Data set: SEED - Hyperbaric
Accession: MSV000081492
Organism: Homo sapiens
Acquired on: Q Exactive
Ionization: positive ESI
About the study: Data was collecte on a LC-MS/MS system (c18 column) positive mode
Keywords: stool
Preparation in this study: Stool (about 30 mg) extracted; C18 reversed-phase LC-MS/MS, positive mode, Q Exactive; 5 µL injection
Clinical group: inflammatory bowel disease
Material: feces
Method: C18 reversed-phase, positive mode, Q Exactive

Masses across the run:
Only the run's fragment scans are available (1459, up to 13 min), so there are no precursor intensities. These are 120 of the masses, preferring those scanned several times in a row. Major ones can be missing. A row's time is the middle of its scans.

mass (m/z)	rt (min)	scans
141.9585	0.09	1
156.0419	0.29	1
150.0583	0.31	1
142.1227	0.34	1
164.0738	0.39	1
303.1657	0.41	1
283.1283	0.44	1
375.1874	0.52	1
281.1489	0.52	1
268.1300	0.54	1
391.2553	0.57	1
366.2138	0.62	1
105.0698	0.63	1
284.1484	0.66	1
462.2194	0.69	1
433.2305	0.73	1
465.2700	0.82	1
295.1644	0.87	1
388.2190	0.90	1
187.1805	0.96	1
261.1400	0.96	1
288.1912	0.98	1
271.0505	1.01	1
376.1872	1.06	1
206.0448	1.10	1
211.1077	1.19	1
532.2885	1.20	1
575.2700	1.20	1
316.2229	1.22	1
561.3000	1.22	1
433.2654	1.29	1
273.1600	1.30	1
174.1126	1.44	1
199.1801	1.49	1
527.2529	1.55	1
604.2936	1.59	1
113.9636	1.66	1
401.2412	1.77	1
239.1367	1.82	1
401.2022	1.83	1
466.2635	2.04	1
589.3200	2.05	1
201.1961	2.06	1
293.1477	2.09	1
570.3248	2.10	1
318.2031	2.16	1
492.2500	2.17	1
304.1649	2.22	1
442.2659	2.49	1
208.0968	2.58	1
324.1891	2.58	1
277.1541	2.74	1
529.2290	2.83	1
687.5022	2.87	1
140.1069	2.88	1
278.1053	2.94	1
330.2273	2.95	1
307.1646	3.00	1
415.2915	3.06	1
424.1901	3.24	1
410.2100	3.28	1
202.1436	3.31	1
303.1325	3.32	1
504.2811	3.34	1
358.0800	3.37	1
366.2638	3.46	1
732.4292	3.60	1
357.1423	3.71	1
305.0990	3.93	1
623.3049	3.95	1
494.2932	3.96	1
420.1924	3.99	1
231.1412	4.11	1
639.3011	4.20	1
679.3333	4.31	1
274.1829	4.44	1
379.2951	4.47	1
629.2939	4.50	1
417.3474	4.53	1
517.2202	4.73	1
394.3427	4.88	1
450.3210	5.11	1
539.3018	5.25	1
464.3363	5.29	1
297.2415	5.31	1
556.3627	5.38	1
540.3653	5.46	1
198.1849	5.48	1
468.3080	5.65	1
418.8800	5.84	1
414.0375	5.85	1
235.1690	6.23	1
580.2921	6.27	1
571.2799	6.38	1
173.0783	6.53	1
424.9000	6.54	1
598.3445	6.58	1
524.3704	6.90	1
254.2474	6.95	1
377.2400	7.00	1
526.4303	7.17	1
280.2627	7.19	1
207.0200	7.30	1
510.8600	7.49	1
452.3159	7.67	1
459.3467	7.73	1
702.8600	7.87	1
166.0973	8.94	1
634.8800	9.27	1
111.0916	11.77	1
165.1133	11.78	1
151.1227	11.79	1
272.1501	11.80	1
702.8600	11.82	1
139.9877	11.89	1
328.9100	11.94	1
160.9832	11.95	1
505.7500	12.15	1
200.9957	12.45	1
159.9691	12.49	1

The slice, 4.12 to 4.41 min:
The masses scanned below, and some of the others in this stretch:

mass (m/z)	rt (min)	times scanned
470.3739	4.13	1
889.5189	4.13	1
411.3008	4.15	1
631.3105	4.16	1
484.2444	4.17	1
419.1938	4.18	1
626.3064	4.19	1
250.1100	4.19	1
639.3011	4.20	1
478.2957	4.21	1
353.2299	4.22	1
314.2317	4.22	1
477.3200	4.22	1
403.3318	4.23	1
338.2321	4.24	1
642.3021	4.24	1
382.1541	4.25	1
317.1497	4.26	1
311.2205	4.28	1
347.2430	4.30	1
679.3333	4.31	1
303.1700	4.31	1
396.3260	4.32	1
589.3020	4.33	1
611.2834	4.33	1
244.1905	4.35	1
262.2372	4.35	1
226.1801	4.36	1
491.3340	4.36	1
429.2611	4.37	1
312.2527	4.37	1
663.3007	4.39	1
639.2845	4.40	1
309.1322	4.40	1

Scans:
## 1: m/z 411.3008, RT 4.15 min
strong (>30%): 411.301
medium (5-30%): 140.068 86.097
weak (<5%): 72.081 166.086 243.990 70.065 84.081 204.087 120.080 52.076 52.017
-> Low-mass fragments fit 120.080 C8H10N+, 86.097 C5H12N+, 84.081 C5H10N+, 72.081 C4H10N+, 70.065 C4H8N+. Formula: undetermined. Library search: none.

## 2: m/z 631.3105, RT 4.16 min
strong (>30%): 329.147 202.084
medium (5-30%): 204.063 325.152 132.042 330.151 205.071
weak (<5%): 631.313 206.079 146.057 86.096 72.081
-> Ion formula probably C33H44N4NaO7+.
Assigned peaks: 132.042: C6H7NNaO+; 202.084: C10H13NNaO2+; 204.063: C9H11NNaO3+; 205.071: C8H13O6+; 206.079: C9H13NNaO3+; 329.147: C16H22N2NaO4+; 631.313: precursor
Candidates for C33H44N4O7 [M+Na]+, with the chance of each: CCC1=C(C)C(Cc2[nH]c(Cc3[nH]c(CC4NC(=O)C(C)=C4CCO)c(C)c3CCC(=O)O)c(CCC(=O)O)c2C)NC1=O 0.25; none of these 0.75

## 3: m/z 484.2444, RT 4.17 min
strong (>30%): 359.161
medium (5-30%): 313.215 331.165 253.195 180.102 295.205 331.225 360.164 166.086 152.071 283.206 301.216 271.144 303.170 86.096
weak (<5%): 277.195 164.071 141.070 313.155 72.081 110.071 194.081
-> Low-mass fragments fit 86.096 C5H12N+. Candidate ion formulas, none certain: C26H34N3O6+ 0.09. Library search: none.

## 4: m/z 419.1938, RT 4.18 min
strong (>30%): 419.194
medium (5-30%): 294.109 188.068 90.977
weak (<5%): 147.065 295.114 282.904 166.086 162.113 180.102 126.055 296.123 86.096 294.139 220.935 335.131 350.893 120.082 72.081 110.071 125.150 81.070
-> Ion formula probably C23H28N2NaO4+.
Assigned peaks: 86.096: C5H12N+; 126.055: C6H8NO2+; 147.065: C6H11O4+; 162.113: C7H16NO3+; 166.086: C9H12NO2+; 180.102: C10H14NO2+; 188.068: C9H11NNaO2+; 294.109: C16H17NNaO3+ loss of C7H11NO; 419.194: precursor

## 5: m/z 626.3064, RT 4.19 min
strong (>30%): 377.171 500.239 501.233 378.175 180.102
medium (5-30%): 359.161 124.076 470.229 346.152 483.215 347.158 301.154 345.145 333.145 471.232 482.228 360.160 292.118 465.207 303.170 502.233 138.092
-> Low-mass fragments fit 138.092 C8H12NO+, 124.076 C7H10NO+. Formula: undetermined. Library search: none.

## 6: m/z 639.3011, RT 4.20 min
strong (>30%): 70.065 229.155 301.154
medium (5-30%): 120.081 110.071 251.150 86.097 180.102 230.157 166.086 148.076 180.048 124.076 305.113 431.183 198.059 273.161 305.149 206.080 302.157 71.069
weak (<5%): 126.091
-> Low-mass fragments fit 124.076 C7H10NO+, 120.081 C8H10N+, 110.071 C5H8N3+, 86.097 C5H12N+, 70.065 C4H8N+. Formula: undetermined. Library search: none.

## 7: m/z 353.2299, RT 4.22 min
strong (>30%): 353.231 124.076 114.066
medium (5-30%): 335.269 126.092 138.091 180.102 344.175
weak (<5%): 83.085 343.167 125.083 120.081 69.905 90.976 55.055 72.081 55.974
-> Low-mass fragments fit 138.091 C8H12NO+, 126.092 C7H12NO+, 124.076 C7H10NO+, 120.081 C8H10N+, 114.066 C4H8N3O+, 83.085 C6H11+, 72.081 C4H10N+. Formula: undetermined. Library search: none.

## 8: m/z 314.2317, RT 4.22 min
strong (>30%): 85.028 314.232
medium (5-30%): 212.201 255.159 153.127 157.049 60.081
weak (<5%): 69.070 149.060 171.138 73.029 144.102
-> Fragments are those of a acylcarnitine. Mass fits CAR 10:1, C17H31NO4, as [M+H]+.
Assigned peaks: 60.081: C3H10N+; 85.028: C4H5O2+; 153.127: C10H17O+ loss of C7H15NO3; 157.049: C7H9O4+ loss of C10H23N; 212.201: C13H26NO+ loss of C4H6O3; 255.159: C14H23O4+ loss of C3H9N; 314.232: precursor

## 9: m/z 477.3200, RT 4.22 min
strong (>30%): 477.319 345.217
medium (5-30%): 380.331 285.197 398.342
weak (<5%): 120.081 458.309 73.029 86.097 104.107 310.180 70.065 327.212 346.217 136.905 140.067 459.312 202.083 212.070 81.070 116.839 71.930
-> Low-mass fragments fit 120.081 C8H10N+, 104.107 C5H14NO+, 86.097 C5H12N+, 81.070 C6H9+, 73.029 C3H5O2+, 70.065 C4H8N+. Formula: undetermined. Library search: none.

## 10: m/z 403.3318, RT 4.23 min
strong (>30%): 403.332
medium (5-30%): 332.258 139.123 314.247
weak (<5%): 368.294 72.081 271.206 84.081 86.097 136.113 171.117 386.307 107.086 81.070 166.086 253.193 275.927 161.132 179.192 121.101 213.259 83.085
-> Ion C25H43N2O2+, likely [M+H]+ of C25H42N2O2; structure open.
Assigned peaks: 72.081: C4H10N+; 81.070: C6H9+; 83.085: C6H11+; 84.081: C5H10N+; 86.097: C5H12N+; 107.086: C8H11+; 121.101: C9H13+; 136.113: C9H14N+; 139.123: C8H15N2+; 161.132: C12H17+; 166.086: C9H12NO2+; 171.117: C13H15+; 213.259: C15H33+ loss of C10H10N2O2; 271.206: C19H27O+ loss of C6H16N2O; 314.247: C21H32NO+ loss of C4H11NO; 332.258: C21H34NO2+ loss of C4H9N; 368.294: C25H38NO+ loss of H2O + NH3; 403.332: precursor

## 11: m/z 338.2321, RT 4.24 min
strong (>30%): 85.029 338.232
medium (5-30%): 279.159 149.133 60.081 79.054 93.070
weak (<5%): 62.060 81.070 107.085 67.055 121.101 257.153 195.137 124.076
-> Level 3: CAR 12:3 | C19H31NO4 | [M+H]+.
Assigned peaks: 60.081: C3H10N+; 62.060: C2H8NO+; 79.054: C6H7+; 81.070: C6H9+; 85.029: C4H5O2+; 93.070: C7H9+; 149.133: C11H17+ loss of C8H15NO4; 279.159: C16H23O4+ loss of C3H9N; 338.232: precursor

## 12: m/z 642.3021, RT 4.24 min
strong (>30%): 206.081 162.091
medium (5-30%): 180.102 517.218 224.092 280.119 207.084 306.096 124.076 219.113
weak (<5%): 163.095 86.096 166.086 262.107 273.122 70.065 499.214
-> Low-mass fragments fit 124.076 C7H10NO+. Candidate ion formulas, none certain: C33H44N3O10+ 0.11. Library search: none.

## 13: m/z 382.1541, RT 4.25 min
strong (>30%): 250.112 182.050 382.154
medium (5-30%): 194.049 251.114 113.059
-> [M+H]+ of C16H23N5O4S, probably CSc1nc(NCC=C(C)C)c2ncn(C3OC(CO)C(O)C3O)c2n1. Class: Purine nucleosides.
Assigned peaks: 113.059: C6H9O2+; 182.050: C6H8N5S+; 194.049: C7H8N5S+ loss of C9H16O4; 250.112: C11H16N5S+ (*n1cnc2c(NCC=C(C)C)nc(SC)nc21); 382.154: precursor
Candidates for C16H23N5O4S [M+H]+, with the chance of each: CSc1nc(NCC=C(C)C)c2ncn(C3OC(CO)C(O)C3O)c2n1 0.77; none of these 0.23

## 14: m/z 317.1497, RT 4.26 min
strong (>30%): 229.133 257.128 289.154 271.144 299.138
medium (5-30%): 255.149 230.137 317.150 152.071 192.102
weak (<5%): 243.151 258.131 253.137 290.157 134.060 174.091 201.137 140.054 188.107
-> Ion C17H21N2O4+, likely [M+H]+ of C17H20N2O4; structure open.
Assigned peaks: 152.071: C8H10NO2+ loss of C9H11NO2; 192.102: C11H14NO2+ loss of C6H7NO2; 229.133: C14H17N2O+ loss of C3H4O3; 255.149: C16H19N2O+ loss of CH2O3; 257.128: C15H17N2O2+ loss of C2H4O2; 271.144: C16H19N2O2+ loss of CH2O2; 289.154: C16H21N2O3+ loss of CO; 299.138: C17H19N2O3+ loss of H2O; 317.150: precursor
Candidates for C17H20N2O4 [M+H]+, with the chance of each: CCC1=C(C)C(=O)NC1=Cc1[nH]c(C=O)c(CCC(=O)O)c1C (in silico) 0.11; CCC1=C(C)C(=Cc2[nH]c(C=O)c(CCC(=O)O)c2C)NC1=O (in silico) 0.05; none of these 0.84

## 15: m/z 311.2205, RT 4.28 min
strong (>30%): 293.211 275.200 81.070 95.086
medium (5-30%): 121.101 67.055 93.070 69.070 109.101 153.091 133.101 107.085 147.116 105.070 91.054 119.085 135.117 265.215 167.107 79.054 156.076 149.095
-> The ion is C18H31O4+. Class: Fatty Acyls.
Assigned peaks: 67.055: C5H7+; 69.070: C5H9+; 79.054: C6H7+; 81.070: C6H9+; 91.054: C7H7+; 93.070: C7H9+; 95.086: C7H11+; 105.070: C8H9+; 107.085: C8H11+; 109.101: C8H13+; 119.085: C9H11+ loss of C9H20O4; 121.101: C9H13+ loss of C9H18O4; 133.101: C10H13+ loss of C8H18O4; 135.117: C10H15+ loss of C8H16O4; 147.116: C11H15+ loss of C7H16O4; 153.091: C9H13O2+ loss of C9H18O2; 167.107: C10H15O2+ loss of C8H16O2; 265.215: C17H29O2+ loss of CH2O2; 275.200: C18H27O2+ loss of 2 H2O; 293.211: C18H29O3+ loss of H2O

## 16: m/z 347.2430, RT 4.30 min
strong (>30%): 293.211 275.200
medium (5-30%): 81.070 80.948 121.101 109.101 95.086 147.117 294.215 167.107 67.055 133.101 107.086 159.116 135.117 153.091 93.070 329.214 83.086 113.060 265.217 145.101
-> Ion C18H35O6+, likely [M+H]+ of C18H34O6; structure open.
Assigned peaks: 67.055: C5H7+; 81.070: C6H9+; 83.086: C6H11+; 93.070: C7H9+; 95.086: C7H11+; 107.086: C8H11+; 109.101: C8H13+; 113.060: C6H9O2+; 121.101: C9H13+; 133.101: C10H13+; 135.117: C10H15+; 145.101: C11H13+; 147.117: C11H15+; 153.091: C9H13O2+; 159.116: C12H15+; 167.107: C10H15O2+; 265.217: C17H29O2+; 275.200: C18H27O2+; 293.211: C18H29O3+ loss of 3 H2O

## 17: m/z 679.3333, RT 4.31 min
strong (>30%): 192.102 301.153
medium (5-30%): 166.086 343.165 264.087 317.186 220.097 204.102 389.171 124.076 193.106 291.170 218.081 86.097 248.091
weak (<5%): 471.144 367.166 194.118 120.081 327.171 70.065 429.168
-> Low-mass fragments fit 124.076 C7H10NO+, 86.097 C5H12N+. Formula: undetermined. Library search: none.

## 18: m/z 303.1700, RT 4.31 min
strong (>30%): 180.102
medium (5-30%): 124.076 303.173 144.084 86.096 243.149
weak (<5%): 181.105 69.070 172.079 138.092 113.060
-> Ion formula probably C17H23N2O3+.
Assigned peaks: 86.096: C5H12N+; 124.076: C7H10NO+ loss of C10H13NO2; 180.102: C10H14NO2+ loss of C7H9NO; 243.149: C15H19N2O+ loss of C2H4O2; 303.173: precursor

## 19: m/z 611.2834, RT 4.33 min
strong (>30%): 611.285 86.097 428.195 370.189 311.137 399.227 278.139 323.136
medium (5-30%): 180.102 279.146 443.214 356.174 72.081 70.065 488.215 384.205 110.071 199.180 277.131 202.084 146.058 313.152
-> Ion C33H40N4NaO6+, likely [M+Na]+ of C33H40N4O6; structure open. A better scan would help confirm this.
Assigned peaks: 70.065: C4H8N+; 72.081: C4H10N+; 86.097: C5H12N+; 110.071: C5H8N3+; 146.058: C7H9NNaO+; 180.102: C10H14NO2+; 199.180: C11H23N2O+; 202.084: C10H13NNaO2+; 277.131: C16H18N2NaO+; 278.139: C15H20NO4+; 311.137: C16H20N2NaO3+; 313.152: C16H22N2NaO3+; 356.174: C21H23N3NaO+; 370.189: C22H25N3NaO+; 384.205: C23H27N3NaO+; 399.227: C23H31N2O4+; 443.214: C22H32N2NaO6+ loss of C11H8N2; 488.215: C26H31N3NaO5+ loss of C7H9NO; 611.285: precursor

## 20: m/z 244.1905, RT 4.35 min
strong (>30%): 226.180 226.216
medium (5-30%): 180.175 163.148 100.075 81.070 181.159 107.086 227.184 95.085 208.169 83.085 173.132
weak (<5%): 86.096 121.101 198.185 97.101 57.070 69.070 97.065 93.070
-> Ion C13H26NO3+, likely [M+H]+ of C13H25NO3; structure open.
Assigned peaks: 57.070: C4H9+ loss of C9H17NO3; 81.070: C6H9+ loss of C7H17NO3; 83.085: C6H11+ loss of C7H15NO3; 86.096: C5H12N+ loss of C8H14O3; 95.085: C7H11+ loss of C6H15NO3; 97.101: C7H13+ loss of C6H13NO3; 100.075: C5H10NO+ loss of C8H16O2; 107.086: C8H11+; 121.101: C9H13+; 163.148: C12H19+; 173.132: C13H17+; 180.175: C12H22N+ loss of CH2O2 + H2O; 181.159: C12H21O+ loss of CH5NO2; 198.185: C12H24NO+ loss of CH2O2; 208.169: C13H22NO+ loss of 2 H2O; 226.180: C13H24NO2+ loss of H2O
Candidates for C13H25NO3 [M+H]+, with the chance of each: 13-amino-13-oxotridecanoic acid, NC(=O)CCCCCCCCCCCC(=O)O (in silico) 0.21; none of these 0.79

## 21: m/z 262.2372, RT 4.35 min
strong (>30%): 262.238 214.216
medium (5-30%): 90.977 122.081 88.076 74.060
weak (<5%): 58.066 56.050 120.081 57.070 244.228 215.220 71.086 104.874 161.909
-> The ion is C14H32NO3+.
Assigned peaks: 56.050: C3H6N+; 57.070: C4H9+; 58.066: C3H8N+; 74.060: C3H8NO+ loss of C11H24O2; 88.076: C4H10NO+ loss of C10H22O2; 122.081: C4H12NO3+ loss of C10H20; 214.216: C13H28NO+ loss of CH4O2; 244.228: C14H30NO2+ loss of H2O; 262.238: precursor
Candidates for C14H32NO3 [M]+, with the chance of each: CCCCCCCCCC[N+](O)(CCO)CCO (in silico) 0.15; none of these 0.85

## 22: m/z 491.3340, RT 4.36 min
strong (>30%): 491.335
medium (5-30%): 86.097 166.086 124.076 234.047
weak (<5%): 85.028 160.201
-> Low-mass fragments fit 86.097 C5H12N+, 85.028 C4H5O2+. Formula: undetermined. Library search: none.

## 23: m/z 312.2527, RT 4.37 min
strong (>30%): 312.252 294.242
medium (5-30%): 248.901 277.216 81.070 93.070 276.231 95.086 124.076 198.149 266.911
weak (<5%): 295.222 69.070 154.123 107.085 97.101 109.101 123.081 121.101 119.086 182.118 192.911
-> Ion formula probably C18H34NO3+.
Assigned peaks: 69.070: C5H9+; 81.070: C6H9+; 93.070: C7H9+; 95.086: C7H11+; 97.101: C7H13+; 107.085: C8H11+; 109.101: C8H13+; 119.086: C9H11+; 121.101: C9H13+ loss of C9H21NO3; 123.081: C8H11O+ loss of C10H23NO2; 124.076: C7H10NO+ loss of C11H24O2; 154.123: C9H16NO+ loss of C9H18O2; 182.118: C10H16NO2+ loss of C8H18O; 198.149: C11H20NO2+ loss of C7H14O; 277.216: C18H29O2+ loss of H2O + NH3; 294.242: C18H32NO2+ loss of H2O; 312.252: precursor

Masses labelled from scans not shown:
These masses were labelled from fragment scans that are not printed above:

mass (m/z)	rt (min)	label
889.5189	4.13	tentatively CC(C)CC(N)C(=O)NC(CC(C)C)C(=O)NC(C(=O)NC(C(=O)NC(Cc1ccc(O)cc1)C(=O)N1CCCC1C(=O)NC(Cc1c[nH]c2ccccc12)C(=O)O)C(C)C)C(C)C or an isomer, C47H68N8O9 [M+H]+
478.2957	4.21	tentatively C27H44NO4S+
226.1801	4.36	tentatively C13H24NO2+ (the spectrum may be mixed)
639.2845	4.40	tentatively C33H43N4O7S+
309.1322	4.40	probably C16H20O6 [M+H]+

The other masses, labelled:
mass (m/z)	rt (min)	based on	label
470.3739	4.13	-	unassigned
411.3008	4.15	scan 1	unassigned
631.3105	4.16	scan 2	tentatively C33H44N4NaO7+
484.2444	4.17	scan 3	unassigned
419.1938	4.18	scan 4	tentatively C23H28N2NaO4+
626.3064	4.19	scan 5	unassigned
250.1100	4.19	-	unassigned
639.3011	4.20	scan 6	unassigned
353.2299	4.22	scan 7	unassigned
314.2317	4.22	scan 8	CAR 10:1, C17H31NO4 [M+H]+
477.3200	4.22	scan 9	unassigned
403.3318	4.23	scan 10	probably C25H42N2O2 [M+H]+
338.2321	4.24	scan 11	CAR 12:3, C19H31NO4 [M+H]+
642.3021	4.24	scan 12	unassigned
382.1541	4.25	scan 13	likely CSc1nc(NCC=C(C)C)c2ncn(C3OC(CO)C(O)C3O)c2n1, C16H23N5O4S [M+H]+
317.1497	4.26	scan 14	probably C17H20N2O4 [M+H]+
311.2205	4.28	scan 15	C18H31O4+
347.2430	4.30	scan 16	probably C18H34O6 [M+H]+
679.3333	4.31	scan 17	unassigned
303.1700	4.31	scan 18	tentatively C17H23N2O3+
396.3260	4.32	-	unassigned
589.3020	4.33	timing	probably [M+H]+ of the molecule that gives 611.2834 (C33H40N4O6)
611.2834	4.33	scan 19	probably C33H40N4O6 [M+Na]+
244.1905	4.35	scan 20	probably C13H25NO3 [M+H]+
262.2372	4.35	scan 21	C14H32NO3+
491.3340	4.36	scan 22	unassigned
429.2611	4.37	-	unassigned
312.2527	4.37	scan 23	tentatively C18H34NO3+
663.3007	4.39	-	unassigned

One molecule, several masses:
- At 4.33 min, 2 masses probably come from one molecule, C33H40N4O6: 611.2834 [M+Na]+ and 589.3020 [M+H]+.